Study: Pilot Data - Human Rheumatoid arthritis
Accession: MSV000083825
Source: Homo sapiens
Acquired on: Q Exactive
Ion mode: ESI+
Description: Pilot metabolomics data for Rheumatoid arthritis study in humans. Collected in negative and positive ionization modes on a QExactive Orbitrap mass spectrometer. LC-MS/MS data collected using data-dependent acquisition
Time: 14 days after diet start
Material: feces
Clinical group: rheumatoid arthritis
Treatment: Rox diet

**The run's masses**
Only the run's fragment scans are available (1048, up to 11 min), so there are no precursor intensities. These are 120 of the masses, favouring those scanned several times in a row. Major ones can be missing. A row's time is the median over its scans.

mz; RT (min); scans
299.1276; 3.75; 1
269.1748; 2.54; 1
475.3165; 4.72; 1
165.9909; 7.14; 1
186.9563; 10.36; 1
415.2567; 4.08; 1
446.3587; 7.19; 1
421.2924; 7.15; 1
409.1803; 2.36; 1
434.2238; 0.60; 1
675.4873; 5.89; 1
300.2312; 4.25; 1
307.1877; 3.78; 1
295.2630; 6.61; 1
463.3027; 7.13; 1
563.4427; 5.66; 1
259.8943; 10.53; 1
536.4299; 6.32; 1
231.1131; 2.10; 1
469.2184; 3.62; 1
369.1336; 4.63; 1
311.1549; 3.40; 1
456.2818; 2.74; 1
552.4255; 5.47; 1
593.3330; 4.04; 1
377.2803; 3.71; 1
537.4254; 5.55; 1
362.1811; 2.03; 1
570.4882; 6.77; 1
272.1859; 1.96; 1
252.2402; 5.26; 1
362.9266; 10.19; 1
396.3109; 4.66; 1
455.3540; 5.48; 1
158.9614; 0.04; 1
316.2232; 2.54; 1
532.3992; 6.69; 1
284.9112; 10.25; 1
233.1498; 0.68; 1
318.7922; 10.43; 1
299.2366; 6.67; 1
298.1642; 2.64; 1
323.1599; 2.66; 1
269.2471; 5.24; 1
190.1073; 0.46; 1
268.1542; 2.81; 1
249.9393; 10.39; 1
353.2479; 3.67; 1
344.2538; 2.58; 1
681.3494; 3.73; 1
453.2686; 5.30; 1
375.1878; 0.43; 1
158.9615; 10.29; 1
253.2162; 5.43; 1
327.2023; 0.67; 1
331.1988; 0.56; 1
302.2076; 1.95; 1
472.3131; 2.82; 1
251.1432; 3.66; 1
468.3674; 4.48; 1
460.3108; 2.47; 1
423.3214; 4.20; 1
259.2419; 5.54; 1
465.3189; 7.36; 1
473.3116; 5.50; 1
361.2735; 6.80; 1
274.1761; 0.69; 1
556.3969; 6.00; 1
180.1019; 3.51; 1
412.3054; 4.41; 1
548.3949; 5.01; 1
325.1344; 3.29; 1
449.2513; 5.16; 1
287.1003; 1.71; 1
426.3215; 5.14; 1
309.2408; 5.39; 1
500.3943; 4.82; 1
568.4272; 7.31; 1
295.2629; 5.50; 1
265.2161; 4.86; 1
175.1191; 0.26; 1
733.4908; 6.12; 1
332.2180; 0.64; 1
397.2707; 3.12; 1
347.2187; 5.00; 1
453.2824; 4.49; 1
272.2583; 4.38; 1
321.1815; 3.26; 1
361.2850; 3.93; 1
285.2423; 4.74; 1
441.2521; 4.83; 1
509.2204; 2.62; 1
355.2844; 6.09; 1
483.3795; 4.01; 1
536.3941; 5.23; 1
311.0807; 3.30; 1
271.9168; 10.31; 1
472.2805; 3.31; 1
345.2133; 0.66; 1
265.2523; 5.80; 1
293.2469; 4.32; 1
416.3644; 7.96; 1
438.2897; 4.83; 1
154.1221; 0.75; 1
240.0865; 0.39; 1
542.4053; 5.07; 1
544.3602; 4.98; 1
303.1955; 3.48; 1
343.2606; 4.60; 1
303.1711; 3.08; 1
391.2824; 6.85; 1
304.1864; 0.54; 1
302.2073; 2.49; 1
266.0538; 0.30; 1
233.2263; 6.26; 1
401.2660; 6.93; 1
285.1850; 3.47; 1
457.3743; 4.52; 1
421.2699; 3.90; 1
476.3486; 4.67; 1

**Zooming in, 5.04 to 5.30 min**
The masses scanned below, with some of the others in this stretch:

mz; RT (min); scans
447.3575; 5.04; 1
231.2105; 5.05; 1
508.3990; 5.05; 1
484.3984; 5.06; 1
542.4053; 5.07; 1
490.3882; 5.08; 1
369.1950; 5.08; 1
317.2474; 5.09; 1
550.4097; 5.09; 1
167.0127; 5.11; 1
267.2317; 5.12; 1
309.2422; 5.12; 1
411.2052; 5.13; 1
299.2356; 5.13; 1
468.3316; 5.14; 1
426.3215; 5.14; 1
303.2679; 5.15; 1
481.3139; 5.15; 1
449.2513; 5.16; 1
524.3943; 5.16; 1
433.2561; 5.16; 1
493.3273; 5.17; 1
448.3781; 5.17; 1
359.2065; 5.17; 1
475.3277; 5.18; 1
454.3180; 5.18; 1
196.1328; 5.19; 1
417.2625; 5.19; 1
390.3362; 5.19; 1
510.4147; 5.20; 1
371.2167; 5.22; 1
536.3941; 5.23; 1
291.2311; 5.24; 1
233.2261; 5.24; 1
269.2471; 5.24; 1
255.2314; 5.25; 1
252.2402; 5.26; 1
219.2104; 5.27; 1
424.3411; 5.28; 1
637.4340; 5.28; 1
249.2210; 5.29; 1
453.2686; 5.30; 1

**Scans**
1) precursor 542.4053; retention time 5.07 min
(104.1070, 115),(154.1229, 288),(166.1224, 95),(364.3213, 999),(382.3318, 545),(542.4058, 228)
Formula candidates: C30H56NO7+ 0.88. Assuming C30H56NO7+: assigned ions: 382.3318 C23H44NO3+, 364.3213 C23H42NO2+, 166.1224 C10H16NO+, 154.1229 C9H16NO+, 104.1070 C5H14NO+. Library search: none.

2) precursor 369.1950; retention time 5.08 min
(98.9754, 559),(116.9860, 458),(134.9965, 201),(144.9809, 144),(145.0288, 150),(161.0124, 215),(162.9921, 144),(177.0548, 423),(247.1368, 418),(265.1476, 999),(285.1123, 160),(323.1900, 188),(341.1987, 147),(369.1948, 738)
Likely calcium adduct ion: CaC18H33O5+.

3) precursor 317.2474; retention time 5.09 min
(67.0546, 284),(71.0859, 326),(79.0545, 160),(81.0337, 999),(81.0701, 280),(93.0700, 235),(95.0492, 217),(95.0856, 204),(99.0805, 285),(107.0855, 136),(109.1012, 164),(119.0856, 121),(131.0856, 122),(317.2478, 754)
The ion is C21H33O2+.
Fragment ions:
67.0546 C5H7+
71.0859 C5H11+
79.0545 C6H7+
81.0337 C5H5O+
81.0701 C6H9+
93.0700 C7H9+
95.0492 C6H7O+
95.0856 C7H11+
99.0805 C6H11O+
107.0855 C8H11+
109.1012 C8H13+
119.0856 C9H11+
131.0856 C10H11+
317.2478 C21H33O2+ (precursor)
Candidates for C21H32O2 [M+H]+, with the chance of each:
CCCCCC(=O)C=CC=CCCCCCCCc1ccco1 (in silico) 0.11
other 0.89

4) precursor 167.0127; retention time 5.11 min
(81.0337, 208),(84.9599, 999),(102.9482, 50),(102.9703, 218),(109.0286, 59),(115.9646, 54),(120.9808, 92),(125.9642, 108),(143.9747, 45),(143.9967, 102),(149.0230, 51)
Likely inorganic or metal-containing ion.

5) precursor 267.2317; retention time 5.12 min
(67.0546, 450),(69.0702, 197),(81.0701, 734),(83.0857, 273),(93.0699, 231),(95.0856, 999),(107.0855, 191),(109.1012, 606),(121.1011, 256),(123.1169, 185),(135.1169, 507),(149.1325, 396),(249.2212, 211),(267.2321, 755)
Level 3: related to FA 16:1, with +C (+12.0000 Da). That gives C17H30O2 ([M+H]+). The link is tentative.
Fragment ions:
67.0546 C5H7+
69.0702 C5H9+
81.0701 C6H9+
83.0857 C6H11+
93.0699 C7H9+
95.0856 C7H11+
107.0855 C8H11+
109.1012 C8H13+
121.1011 C9H13+
123.1169 C9H15+
135.1169 C10H15+
149.1325 C11H17+
249.2212 C17H29O+ (loss of H2O)
267.2321 C17H31O2+ (precursor)

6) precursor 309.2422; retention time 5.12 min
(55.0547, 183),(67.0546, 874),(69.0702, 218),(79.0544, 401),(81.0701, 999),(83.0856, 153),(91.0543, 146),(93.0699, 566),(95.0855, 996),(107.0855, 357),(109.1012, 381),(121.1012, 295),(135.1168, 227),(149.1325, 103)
The ion is C19H33O3+.
Fragment ions:
55.0547 C4H7+
67.0546 C5H7+
69.0702 C5H9+
79.0544 C6H7+
81.0701 C6H9+
83.0856 C6H11+
91.0543 C7H7+
93.0699 C7H9+
95.0855 C7H11+
107.0855 C8H11+
109.1012 C8H13+
121.1012 C9H13+
135.1168 C10H15+
149.1325 C11H17+

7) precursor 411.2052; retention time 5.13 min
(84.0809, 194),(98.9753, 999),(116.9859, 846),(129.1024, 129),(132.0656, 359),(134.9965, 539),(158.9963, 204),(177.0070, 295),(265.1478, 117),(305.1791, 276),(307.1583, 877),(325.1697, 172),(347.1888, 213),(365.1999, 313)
Neutral losses: CH2O2 to 365.1999, CH2O2 + H2O to 347.1888, C6H10O4 to 265.1478. By mass alone: 132.0656 C5H10NO3+, 129.1024 C6H13N2O+, 84.0809 C5H10N+. No confident formula. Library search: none.

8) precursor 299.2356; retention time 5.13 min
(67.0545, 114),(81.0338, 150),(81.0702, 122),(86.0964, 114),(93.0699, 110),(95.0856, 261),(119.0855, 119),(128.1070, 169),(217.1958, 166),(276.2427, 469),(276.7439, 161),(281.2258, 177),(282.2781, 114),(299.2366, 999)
Neutral losses: H2O to 281.2258. By mass alone: 119.0855 C9H11+, 95.0856 C7H11+, 93.0699 C7H9+, 86.0964 C5H12N+, 81.0702 C6H9+, 81.0338 C5H5O+, 67.0545 C5H7+. No confident formula. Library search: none.

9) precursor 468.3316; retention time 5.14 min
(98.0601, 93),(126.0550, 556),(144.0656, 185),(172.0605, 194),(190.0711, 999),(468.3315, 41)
By mass alone: 172.0605 C7H10NO4+, 144.0656 C6H10NO3+, 126.0550 C6H8NO2+, 98.0601 C5H8NO+. No confident formula. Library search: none.

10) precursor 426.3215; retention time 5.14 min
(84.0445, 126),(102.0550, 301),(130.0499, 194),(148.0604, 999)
The ion is C24H44NO5+.
Fragment ions:
84.0445 C4H6NO+
102.0550 C4H8NO2+
130.0499 C5H8NO3+
148.0604 C5H10NO4+

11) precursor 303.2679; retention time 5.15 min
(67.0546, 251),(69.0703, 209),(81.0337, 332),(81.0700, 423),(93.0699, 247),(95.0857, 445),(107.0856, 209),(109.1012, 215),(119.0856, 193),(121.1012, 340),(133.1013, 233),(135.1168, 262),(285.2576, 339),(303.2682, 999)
The ion is C21H35O+.
Fragment ions:
67.0546 C5H7+
69.0703 C5H9+
81.0337 C5H5O+
81.0700 C6H9+
93.0699 C7H9+
95.0857 C7H11+
107.0856 C8H11+
109.1012 C8H13+
119.0856 C9H11+
121.1012 C9H13+
133.1013 C10H13+
135.1168 C10H15+
285.2576 C21H33+ (loss of H2O)
303.2682 C21H35O+ (precursor)
Candidates for C21H34O [M+H]+, with the chance of each:
2-[(8Z,11Z)-heptadeca-8,11-dienyl]furan, CCCCCC=CCC=CCCCCCCCc1ccco1 0.11
other 0.89

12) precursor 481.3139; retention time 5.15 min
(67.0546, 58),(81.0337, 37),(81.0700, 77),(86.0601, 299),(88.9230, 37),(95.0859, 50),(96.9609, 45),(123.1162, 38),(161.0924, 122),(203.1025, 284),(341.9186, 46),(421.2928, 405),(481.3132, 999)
Neutral losses: C2H4O2 to 421.2928. By mass alone: 161.0924 C6H13N2O3+, 95.0859 C7H11+, 86.0601 C4H8NO+, 81.0700 C6H9+, 81.0337 C5H5O+, 67.0546 C5H7+. No confident formula. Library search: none.

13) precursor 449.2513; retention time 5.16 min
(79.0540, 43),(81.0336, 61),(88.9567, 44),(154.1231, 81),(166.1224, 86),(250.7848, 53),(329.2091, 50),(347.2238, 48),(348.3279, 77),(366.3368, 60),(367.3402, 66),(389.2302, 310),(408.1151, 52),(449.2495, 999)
Ion formula probably C23H38NaO7+. This scan alone may not settle the call.

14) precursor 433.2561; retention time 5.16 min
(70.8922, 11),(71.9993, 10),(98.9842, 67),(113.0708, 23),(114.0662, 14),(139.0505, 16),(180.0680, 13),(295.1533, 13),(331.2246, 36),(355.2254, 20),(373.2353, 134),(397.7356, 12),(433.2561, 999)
Ion formula probably C23H38NaO6+.
Fragment ions:
295.1533 C16H23O5+
331.2246 C19H32NaO3+
355.2254 C21H32NaO3+ (loss of C2H6O3)
373.2353 C21H34NaO4+ (loss of C2H4O2)
433.2561 C23H38NaO6+ (precursor)

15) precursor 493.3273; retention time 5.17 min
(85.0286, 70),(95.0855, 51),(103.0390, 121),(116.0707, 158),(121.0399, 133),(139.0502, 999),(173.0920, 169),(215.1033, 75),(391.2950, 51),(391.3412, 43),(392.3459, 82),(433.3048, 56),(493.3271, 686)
Ion formula probably C27H45N2O6+.
Fragment ions:
85.0286 C4H5O2+
95.0855 C7H11+
103.0390 C4H7O3+
116.0707 C5H10NO2+
121.0399 C6H5N2O+
139.0502 C6H7N2O2+
173.0920 C7H13N2O3+
215.1033 C9H15N2O4+
391.2950 C23H39N2O3+
433.3048 C25H41N2O4+ (loss of C2H4O2)
493.3271 C27H45N2O6+ (precursor)

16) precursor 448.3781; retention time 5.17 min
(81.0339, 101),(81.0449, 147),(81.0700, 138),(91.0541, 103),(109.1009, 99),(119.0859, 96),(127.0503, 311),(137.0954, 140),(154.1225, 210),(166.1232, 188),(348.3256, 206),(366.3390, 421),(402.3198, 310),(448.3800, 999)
By mass alone: 166.1232 C10H16NO+, 154.1225 C9H16NO+, 127.0503 C5H7N2O2+, 119.0859 C9H11+, 109.1009 C8H13+, 91.0541 C7H7+, 81.0700 C6H9+, 81.0449 C4H5N2+, 81.0339 C5H5O+. No confident formula. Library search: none.

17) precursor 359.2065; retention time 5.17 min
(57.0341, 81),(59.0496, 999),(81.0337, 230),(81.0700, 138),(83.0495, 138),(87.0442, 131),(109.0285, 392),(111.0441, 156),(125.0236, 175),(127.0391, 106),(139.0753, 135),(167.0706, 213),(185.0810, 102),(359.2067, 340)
Likely formula C18H30O7 ([M+H]+, ion C18H31O7+).
Fragment ions:
57.0341 C3H5O+
59.0496 C3H7O+
81.0337 C5H5O+
81.0700 C6H9+
83.0495 C5H7O+
87.0442 C4H7O2+
109.0285 C6H5O2+
111.0441 C6H7O2+
125.0236 C6H5O3+
127.0391 C6H7O3+
139.0753 C8H11O2+
167.0706 C9H11O3+
185.0810 C9H13O4+
359.2067 C18H31O7+ (precursor)

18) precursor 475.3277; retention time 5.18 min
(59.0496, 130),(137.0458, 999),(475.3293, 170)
By mass alone: 137.0458 C5H5N4O+, 59.0496 C3H7O+. Formula candidates: C26H43N4O4+ 0.25. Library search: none.

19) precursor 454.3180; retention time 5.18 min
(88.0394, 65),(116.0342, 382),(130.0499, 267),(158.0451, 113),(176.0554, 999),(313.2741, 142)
By mass alone: 158.0451 C6H8NO4+, 130.0499 C5H8NO3+, 116.0342 C4H6NO3+, 88.0394 C3H6NO2+. No confident formula. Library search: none.

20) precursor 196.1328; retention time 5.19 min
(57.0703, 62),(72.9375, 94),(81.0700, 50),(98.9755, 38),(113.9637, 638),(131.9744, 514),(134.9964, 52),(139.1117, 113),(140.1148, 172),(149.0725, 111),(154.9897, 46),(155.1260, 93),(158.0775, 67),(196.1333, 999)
Ion formula probably C11H18NO2+. May be an in-source fragment. Much of the strong signal is not assigned to this ion.

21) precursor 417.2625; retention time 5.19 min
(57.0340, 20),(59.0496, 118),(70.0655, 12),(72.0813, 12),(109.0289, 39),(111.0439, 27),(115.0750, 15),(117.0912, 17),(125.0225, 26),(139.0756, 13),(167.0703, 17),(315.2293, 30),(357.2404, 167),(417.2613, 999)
Ion formula probably C23H38NaO5+. This scan alone may not settle the call.
Fragment ions:
57.0340 C3H5O+
59.0496 C3H7O+
109.0289 C6H5O2+
111.0439 C6H7O2+
115.0750 C6H11O2+
117.0912 C6H13O2+
125.0225 C6H5O3+
139.0756 C8H11O2+
167.0703 C9H11O3+
315.2293 C19H32NaO2+
357.2404 C21H34NaO3+ (loss of C2H4O2)
417.2613 C23H38NaO5+ (precursor)
Candidates for C23H38O5 [M+Na]+, with the chance of each:
COC1CC2(CCC3(O2)C(C)CC(OC(C)=O)C2C(C)(C)CCCC23C)CO1 0.05
COC1OCCC12CCC1(O2)C(C)CC(OC(C)=O)C2C(C)(C)CCCC21C 0.04
CC(=O)OCC=C(C)CCC1OC1(CO)CCCC(C)C(=O)C=C(C)C(C)C 0.04
C=C(CC(=O)C(C)CCCC1(CO)OC1CCC(C)=CCOC(C)=O)C(C)C 0.03
other 0.84

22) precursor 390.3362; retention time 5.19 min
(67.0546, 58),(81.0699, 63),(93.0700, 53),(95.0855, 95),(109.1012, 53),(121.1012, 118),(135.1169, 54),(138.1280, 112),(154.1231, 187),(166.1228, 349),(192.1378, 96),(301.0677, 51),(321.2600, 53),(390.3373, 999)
The ion is C25H44NO2+.
Fragment ions:
67.0546 C5H7+
81.0699 C6H9+
93.0700 C7H9+
95.0855 C7H11+
109.1012 C8H13+
121.1012 C9H13+
135.1169 C10H15+
138.1280 C9H16N+
154.1231 C9H16NO+
166.1228 C10H16NO+
192.1378 C12H18NO+
390.3373 C25H44NO2+ (precursor)

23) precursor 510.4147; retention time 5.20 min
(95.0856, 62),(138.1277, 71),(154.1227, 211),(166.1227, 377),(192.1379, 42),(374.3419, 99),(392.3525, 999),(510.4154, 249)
The ion is C30H56NO5+.
Fragment ions:
95.0856 C7H11+
138.1277 C9H16N+
154.1227 C9H16NO+
166.1227 C10H16NO+
192.1379 C12H18NO+
374.3419 C25H44NO+
392.3525 C25H46NO2+
510.4154 C30H56NO5+ (precursor)

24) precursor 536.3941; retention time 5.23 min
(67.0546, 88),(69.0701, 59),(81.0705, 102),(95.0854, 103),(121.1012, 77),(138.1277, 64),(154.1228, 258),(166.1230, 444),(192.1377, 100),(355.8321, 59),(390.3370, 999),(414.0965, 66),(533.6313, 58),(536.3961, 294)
Ion formula probably C31H54NO6+.
Fragment ions:
67.0546 C5H7+
69.0701 C5H9+
81.0705 C6H9+
95.0854 C7H11+
121.1012 C9H13+
138.1277 C9H16N+
154.1228 C9H16NO+
166.1230 C10H16NO+
192.1377 C12H18NO+
390.3370 C25H44NO2+
536.3961 C31H54NO6+ (precursor)

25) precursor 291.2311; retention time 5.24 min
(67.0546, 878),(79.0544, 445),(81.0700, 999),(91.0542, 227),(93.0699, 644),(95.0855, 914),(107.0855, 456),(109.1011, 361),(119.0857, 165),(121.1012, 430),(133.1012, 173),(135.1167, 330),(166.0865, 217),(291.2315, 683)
The ion is C19H31O2+.
Fragment ions:
67.0546 C5H7+
79.0544 C6H7+
81.0700 C6H9+
91.0542 C7H7+
93.0699 C7H9+
95.0855 C7H11+
107.0855 C8H11+
109.1011 C8H13+
119.0857 C9H11+
121.1012 C9H13+
133.1012 C10H13+
135.1167 C10H15+
291.2315 C19H31O2+ (precursor)

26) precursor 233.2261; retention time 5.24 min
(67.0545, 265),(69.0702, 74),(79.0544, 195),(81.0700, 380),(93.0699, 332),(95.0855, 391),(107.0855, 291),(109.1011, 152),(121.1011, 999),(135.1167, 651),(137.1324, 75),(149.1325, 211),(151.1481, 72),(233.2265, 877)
The ion is C17H29+.
Fragment ions:
67.0545 C5H7+
69.0702 C5H9+
79.0544 C6H7+
81.0700 C6H9+
93.0699 C7H9+
95.0855 C7H11+
107.0855 C8H11+
109.1011 C8H13+
121.1011 C9H13+
135.1167 C10H15+ (loss of C7H14)
137.1324 C10H17+ (loss of C7H12)
149.1325 C11H17+ (loss of C6H12)
151.1481 C11H19+ (loss of C6H10)
233.2265 C17H29+ (precursor)

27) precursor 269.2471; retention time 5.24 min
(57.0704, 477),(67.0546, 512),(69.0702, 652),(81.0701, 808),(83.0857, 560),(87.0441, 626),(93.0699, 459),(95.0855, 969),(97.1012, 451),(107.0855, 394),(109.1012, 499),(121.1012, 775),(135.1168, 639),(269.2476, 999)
The ion is C17H33O2+.
Fragment ions:
57.0704 C4H9+
67.0546 C5H7+
69.0702 C5H9+
81.0701 C6H9+
83.0857 C6H11+
87.0441 C4H7O2+
93.0699 C7H9+
95.0855 C7H11+
97.1012 C7H13+
107.0855 C8H11+
109.1012 C8H13+
121.1012 C9H13+
135.1168 C10H15+
269.2476 C17H33O2+ (precursor)

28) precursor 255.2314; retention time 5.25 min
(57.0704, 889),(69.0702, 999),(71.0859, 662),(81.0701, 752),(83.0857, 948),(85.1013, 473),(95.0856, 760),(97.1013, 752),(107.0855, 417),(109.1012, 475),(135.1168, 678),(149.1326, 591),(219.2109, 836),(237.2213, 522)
The ion is C16H31O2+. Class: Fatty Acyls.
Fragment ions:
57.0704 C4H9+
69.0702 C5H9+
71.0859 C5H11+
81.0701 C6H9+
83.0857 C6H11+
85.1013 C6H13+
95.0856 C7H11+
97.1013 C7H13+
107.0855 C8H11+
109.1012 C8H13+
135.1168 C10H15+
219.2109 C16H27+ (loss of 2 H2O)
237.2213 C16H29O+ (loss of H2O)

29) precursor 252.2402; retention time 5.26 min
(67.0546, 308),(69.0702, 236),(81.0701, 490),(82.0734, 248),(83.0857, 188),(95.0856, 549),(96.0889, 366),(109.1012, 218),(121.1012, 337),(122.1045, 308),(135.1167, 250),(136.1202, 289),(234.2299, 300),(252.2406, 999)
Ion formula probably C17H31O+. The selected precursor is its M+1 isotope peak.

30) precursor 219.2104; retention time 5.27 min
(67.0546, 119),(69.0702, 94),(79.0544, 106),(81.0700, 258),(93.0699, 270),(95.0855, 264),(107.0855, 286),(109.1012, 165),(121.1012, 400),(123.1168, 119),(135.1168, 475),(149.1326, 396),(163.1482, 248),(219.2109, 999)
The ion is C16H27+.
Fragment ions:
67.0546 C5H7+
69.0702 C5H9+
79.0544 C6H7+
81.0700 C6H9+
93.0699 C7H9+
95.0855 C7H11+
107.0855 C8H11+
109.1012 C8H13+
121.1012 C9H13+ (loss of C7H14)
123.1168 C9H15+ (loss of C7H12)
135.1168 C10H15+ (loss of C6H12)
149.1326 C11H17+ (loss of C5H10)
163.1482 C12H19+ (loss of C4H8)
219.2109 C16H27+ (precursor)

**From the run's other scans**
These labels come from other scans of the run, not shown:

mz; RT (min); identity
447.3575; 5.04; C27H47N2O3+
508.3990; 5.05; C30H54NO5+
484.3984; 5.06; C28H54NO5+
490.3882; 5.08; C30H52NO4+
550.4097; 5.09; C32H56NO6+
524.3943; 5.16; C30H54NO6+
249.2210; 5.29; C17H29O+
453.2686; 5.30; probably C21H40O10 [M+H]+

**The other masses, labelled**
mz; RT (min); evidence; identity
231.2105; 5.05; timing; probably [M+H-2H2O]+ of the molecule that gives 267.2317 (C17H30O2)
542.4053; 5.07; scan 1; not assigned
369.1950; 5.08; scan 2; probably a calcium adduct ion
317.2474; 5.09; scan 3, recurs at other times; C21H33O2+ (perhaps background, or a peak's tail)
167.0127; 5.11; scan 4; probably an inorganic or metal-containing ion
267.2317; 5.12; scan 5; probably C17H30O2 [M+H]+
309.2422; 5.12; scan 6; C19H33O3+
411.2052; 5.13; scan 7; not assigned
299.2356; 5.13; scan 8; not assigned
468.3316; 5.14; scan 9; not assigned
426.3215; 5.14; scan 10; C24H44NO5+
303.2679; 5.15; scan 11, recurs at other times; C21H35O+ (perhaps background, or a peak's tail)
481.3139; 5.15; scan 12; not assigned
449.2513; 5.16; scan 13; tentatively C23H38NaO7+
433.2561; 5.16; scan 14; tentatively C23H38NaO6+
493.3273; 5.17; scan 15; tentatively C27H45N2O6+
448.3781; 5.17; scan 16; not assigned
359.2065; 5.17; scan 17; probably C18H30O7 [M+H]+
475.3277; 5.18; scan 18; not assigned
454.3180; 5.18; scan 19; not assigned
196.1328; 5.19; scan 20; tentatively C11H18NO2+ (the spectrum may be mixed)
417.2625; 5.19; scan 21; tentatively C23H38NaO5+
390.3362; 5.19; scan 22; C25H44NO2+
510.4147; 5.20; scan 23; C30H56NO5+
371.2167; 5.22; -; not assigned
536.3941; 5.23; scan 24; tentatively C31H54NO6+
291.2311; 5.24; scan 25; C19H31O2+
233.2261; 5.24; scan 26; C17H29+
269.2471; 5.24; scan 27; C17H33O2+
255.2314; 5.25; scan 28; C16H31O2+
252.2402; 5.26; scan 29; perhaps an isotope peak of C17H31O+
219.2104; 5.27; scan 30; C16H27+
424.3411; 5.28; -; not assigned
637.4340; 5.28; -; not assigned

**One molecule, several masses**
- At 5.12 min, 2 masses probably come from one molecule, C17H30O2: 267.2317 [M+H]+ and 231.2105 [M+H-2H2O]+.